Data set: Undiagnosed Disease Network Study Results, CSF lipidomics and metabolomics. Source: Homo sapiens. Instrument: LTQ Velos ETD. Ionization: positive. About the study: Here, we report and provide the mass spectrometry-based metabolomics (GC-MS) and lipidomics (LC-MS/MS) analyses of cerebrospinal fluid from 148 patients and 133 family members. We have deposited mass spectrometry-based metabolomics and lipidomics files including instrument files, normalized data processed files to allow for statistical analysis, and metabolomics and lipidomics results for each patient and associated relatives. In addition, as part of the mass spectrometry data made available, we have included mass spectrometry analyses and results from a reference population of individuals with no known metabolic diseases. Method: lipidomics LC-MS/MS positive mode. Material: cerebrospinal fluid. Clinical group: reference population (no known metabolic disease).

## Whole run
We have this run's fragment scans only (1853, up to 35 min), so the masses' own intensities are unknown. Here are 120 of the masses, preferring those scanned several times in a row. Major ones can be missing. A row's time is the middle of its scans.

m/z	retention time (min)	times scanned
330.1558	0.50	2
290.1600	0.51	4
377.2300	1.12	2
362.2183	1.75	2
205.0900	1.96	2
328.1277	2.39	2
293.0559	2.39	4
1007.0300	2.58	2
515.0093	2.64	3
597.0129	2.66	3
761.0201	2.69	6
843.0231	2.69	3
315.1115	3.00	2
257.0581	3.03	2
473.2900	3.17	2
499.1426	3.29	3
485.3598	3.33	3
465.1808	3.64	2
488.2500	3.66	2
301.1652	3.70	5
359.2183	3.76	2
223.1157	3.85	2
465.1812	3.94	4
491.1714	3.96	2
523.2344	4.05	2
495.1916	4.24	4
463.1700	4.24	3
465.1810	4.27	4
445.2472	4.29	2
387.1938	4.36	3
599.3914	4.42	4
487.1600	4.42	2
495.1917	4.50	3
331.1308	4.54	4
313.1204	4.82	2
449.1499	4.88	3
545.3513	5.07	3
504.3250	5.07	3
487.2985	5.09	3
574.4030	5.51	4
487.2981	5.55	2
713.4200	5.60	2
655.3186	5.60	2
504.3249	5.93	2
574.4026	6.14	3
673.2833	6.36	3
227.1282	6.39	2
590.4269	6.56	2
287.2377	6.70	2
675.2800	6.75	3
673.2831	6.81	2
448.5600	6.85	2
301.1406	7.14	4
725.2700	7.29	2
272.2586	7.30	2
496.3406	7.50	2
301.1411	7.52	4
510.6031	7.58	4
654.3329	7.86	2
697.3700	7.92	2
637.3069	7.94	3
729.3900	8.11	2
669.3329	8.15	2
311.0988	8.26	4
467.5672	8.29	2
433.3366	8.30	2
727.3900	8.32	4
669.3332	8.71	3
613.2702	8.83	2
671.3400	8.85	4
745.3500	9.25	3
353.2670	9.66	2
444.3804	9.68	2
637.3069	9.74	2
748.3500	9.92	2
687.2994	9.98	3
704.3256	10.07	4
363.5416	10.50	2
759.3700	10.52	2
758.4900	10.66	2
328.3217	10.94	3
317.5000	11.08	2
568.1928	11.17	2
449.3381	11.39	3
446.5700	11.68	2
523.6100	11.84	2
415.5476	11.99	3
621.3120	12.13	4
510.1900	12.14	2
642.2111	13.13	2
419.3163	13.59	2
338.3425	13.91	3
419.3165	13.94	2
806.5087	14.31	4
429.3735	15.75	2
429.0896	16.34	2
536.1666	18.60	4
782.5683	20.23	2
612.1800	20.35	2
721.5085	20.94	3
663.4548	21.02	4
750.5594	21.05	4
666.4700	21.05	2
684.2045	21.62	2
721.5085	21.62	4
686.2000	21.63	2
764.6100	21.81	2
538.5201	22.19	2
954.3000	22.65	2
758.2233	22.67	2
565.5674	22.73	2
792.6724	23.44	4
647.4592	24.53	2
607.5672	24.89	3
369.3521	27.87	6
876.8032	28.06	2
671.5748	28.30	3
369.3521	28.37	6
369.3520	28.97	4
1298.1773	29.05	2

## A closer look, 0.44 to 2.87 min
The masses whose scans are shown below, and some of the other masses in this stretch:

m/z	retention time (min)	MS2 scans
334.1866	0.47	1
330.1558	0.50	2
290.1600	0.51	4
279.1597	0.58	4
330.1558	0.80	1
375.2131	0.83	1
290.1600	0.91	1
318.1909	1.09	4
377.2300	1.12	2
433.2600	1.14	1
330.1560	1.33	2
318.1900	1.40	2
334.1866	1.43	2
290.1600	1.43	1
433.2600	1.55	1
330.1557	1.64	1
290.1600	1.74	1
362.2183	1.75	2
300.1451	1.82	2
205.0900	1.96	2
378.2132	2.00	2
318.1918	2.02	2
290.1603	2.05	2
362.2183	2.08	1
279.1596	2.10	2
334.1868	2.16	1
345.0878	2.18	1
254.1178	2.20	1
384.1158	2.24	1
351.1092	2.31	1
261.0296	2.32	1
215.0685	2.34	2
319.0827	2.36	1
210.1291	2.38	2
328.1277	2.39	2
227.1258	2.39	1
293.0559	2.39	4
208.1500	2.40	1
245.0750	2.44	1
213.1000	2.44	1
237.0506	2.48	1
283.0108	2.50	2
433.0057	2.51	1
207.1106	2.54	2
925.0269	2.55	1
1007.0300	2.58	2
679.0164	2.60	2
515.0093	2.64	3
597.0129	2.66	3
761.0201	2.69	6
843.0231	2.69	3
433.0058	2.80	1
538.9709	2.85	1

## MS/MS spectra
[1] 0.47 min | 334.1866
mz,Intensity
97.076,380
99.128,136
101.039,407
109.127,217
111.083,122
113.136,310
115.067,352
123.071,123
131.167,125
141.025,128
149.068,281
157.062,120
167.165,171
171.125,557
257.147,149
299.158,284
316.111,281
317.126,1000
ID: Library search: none. No formula scored well. Low-mass fragments fit 101.039 C8H5+.

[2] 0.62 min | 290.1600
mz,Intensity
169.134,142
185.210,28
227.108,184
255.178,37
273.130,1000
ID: Composition C13H24NO6+; not identified further. This scan alone may not settle the call.

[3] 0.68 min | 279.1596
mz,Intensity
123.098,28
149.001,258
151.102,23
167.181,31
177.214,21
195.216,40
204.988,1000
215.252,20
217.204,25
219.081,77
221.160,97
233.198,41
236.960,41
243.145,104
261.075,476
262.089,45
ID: Composition C16H23O4+; not identified further. This scan alone may not settle the call. Much of the strong signal is not assigned to this ion.

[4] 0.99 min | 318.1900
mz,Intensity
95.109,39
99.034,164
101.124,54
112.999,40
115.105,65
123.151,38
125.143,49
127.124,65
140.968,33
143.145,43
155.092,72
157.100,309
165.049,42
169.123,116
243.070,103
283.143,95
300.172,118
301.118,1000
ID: Composition C15H28NO6+; not identified further. This scan alone may not settle the call. Much of the strong signal is not assigned to this ion.

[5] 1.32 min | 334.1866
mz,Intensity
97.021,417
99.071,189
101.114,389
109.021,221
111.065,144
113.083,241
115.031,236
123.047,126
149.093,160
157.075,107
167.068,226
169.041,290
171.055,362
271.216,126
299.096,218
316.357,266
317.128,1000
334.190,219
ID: Ion formula probably C15H28NO7+. This scan alone may not settle the call. Much of the strong signal is not assigned to this ion.

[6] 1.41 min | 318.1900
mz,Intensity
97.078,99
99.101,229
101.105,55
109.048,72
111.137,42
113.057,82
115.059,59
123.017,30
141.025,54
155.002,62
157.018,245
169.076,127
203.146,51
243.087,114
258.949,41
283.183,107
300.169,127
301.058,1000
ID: Composition C15H28NO6+; not identified further. This scan alone may not settle the call. Much of the strong signal is not assigned to this ion.

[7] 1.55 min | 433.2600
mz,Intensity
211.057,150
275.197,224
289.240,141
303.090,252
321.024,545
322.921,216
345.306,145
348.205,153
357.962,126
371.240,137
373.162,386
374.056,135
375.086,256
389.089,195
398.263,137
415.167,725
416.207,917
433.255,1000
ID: Ion formula probably C25H37O6+. This scan alone may not settle the call. Much of the strong signal is not assigned to this ion.

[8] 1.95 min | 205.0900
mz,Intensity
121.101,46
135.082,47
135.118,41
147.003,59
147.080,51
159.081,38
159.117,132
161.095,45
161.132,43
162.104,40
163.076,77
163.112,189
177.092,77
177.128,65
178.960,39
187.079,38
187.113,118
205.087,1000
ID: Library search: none. No formula scored well. Neutral losses: H2O to 187.079.

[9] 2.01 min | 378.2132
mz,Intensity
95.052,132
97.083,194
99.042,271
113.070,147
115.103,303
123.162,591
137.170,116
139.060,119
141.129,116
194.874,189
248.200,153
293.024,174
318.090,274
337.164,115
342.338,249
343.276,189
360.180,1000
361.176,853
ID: Ion formula probably C17H32NO8+. This scan alone may not settle the call.

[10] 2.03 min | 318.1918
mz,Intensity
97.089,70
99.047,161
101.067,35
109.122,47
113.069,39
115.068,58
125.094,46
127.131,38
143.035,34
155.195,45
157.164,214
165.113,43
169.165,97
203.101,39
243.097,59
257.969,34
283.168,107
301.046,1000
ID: Composition C15H28NO6+; not identified further. This scan alone may not settle the call. Much of the strong signal is not assigned to this ion.

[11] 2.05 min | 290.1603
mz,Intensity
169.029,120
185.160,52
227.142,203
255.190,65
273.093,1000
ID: Composition C13H24NO6+; not identified further. This scan alone may not settle the call. Much of the strong signal is not assigned to this ion.

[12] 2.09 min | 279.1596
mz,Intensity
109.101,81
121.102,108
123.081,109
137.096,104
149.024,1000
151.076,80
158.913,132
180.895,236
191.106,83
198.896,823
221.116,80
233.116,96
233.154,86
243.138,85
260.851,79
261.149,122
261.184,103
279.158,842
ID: Fragments: 261.149 C16H21O3+, 149.024 C8H5O3+, 123.081 C8H11O+. Ion C16H23O4+, likely [M+H]+ of C16H22O4; structure open. Estimated probability 0.83.

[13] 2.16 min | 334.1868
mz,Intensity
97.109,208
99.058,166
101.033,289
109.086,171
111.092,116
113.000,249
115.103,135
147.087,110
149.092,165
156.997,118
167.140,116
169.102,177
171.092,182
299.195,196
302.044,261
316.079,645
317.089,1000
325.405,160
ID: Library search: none. No formula scored well. Low-mass fragments fit 169.102 C13H13+, 111.092 C6H11N2+, 101.033 C3H5N2O2+.

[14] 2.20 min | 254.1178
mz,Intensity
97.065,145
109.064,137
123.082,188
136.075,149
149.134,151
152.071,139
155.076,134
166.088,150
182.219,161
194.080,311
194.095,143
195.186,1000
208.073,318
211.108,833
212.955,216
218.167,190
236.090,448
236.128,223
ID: Ion formula probably C16H16NO2+. This scan alone may not settle the call.

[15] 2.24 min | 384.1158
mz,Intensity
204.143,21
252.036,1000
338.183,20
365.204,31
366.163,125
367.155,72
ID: Likely S-N6-succinyladenosine, O=C(O)CC(Nc1ncnc2c1ncn2C1OC(CO)C(O)C1O)C(=O)O (C14H17N5O8, [M+H]+). This scan alone may not settle the call. Estimated probability 0.77.
Possible structures for C14H17N5O8 [M+H]+ (probability):
- S-N6-succinyladenosine, O=C(O)CC(Nc1ncnc2c1ncn2C1OC(CO)C(O)C1O)C(=O)O (0.77)
- not listed (0.23)

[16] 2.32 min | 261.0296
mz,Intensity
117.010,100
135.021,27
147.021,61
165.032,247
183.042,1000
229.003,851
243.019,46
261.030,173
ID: Likely metal adduct ion. Estimated probability 0.72.

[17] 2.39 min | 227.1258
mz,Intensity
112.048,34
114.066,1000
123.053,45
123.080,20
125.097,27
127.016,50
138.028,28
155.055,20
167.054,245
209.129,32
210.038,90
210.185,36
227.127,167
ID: Ion formula probably C8H15N6O2+. This ion alone may not settle the call. Estimated probability 0.55.

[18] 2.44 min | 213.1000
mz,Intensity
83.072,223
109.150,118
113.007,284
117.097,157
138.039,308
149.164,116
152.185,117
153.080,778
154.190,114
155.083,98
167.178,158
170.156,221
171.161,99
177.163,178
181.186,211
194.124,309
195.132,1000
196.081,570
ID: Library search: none. No formula scored well. Neutral losses: C2H4O2 to 153.080.

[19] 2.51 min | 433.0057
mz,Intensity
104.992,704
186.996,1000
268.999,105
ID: Likely salt cluster ion: C10H15O10Na6+. Estimated probability 0.87.

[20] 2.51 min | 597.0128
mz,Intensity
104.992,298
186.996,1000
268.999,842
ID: Likely salt cluster ion: C14H21O14Na8+. Estimated probability 0.94.

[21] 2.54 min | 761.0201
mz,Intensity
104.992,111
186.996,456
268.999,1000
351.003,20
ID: Likely salt cluster ion: C18H27O18Na10+. Estimated probability 0.85.

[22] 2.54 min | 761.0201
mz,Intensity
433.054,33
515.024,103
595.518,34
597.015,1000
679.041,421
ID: Likely salt cluster ion: C18H27O18Na10+. This scan alone may not settle the call. Estimated probability 0.84.

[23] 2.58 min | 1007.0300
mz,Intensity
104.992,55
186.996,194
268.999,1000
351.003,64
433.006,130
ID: Likely salt cluster ion: C24H36O24Na13+. Estimated probability 0.54.

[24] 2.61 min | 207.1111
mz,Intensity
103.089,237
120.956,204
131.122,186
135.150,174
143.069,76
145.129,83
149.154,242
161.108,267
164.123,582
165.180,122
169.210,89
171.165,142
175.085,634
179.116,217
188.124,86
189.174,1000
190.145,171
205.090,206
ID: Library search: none. No formula scored well. Neutral losses: CO to 179.116, CH4O to 175.085.

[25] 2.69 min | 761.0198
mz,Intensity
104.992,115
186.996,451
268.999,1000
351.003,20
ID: Likely salt cluster ion: C18H27O18Na10+. Estimated probability 0.85.

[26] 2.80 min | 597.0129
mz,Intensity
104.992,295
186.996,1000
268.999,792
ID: Likely salt cluster ion: C14H21O14Na8+. Estimated probability 0.94.

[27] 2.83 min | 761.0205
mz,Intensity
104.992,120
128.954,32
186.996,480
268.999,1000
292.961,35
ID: Likely salt cluster ion: C18H27O18Na10+. Estimated probability 0.85.

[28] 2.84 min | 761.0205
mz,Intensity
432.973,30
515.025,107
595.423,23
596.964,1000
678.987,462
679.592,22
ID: Likely salt cluster ion: C18H27O18Na10+. This scan alone may not settle the call. Estimated probability 0.84.

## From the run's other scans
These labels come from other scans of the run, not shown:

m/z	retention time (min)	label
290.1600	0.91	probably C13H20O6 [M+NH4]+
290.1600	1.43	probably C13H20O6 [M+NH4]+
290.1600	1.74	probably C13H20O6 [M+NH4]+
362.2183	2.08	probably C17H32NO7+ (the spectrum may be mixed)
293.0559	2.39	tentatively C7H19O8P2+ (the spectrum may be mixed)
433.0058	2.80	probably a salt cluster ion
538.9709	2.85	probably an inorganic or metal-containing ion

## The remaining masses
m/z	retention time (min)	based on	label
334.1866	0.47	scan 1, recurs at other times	unknown (perhaps background, or a peak's tail)
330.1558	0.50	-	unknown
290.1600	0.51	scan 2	probably C13H24NO6+
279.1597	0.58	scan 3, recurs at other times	probably C16H23O4+ (the spectrum may be mixed) (perhaps background, or a peak's tail)
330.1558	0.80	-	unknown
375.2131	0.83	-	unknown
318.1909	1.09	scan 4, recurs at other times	probably C15H28NO6+ (the spectrum may be mixed) (perhaps background, or a peak's tail)
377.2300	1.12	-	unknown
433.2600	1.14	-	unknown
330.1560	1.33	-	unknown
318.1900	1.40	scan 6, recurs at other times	probably C15H28NO6+ (the spectrum may be mixed) (perhaps background, or a peak's tail)
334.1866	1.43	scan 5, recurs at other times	tentatively C15H28NO7+ (the spectrum may be mixed) (perhaps background, or a peak's tail)
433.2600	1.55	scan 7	tentatively C25H37O6+ (the spectrum may be mixed)
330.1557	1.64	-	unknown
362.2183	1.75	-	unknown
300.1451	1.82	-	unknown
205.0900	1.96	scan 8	unknown
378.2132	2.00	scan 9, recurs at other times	tentatively C17H32NO8+ (perhaps background, or a peak's tail)
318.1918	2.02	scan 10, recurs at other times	probably C15H28NO6+ (the spectrum may be mixed) (perhaps background, or a peak's tail)
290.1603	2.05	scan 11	probably C13H24NO6+ (the spectrum may be mixed)
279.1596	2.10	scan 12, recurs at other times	probably C16H22O4 [M+H]+ (perhaps background, or a peak's tail)
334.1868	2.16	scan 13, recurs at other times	unknown (perhaps background, or a peak's tail)
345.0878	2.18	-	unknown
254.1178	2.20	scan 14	tentatively C16H16NO2+
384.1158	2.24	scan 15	likely S-N6-succinyladenosine, C14H17N5O8 [M+H]+
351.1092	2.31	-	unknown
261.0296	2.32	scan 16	probably a metal adduct ion
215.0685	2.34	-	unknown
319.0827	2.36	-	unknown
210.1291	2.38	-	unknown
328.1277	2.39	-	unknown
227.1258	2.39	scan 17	tentatively C8H15N6O2+
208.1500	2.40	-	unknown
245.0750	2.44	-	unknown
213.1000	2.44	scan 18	unknown
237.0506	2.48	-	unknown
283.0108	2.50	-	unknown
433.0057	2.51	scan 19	probably a salt cluster ion
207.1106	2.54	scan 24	unknown
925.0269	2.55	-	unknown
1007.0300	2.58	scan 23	probably a salt cluster ion
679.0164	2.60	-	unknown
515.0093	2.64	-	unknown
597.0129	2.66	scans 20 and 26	probably a salt cluster ion
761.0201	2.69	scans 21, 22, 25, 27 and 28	probably a salt cluster ion
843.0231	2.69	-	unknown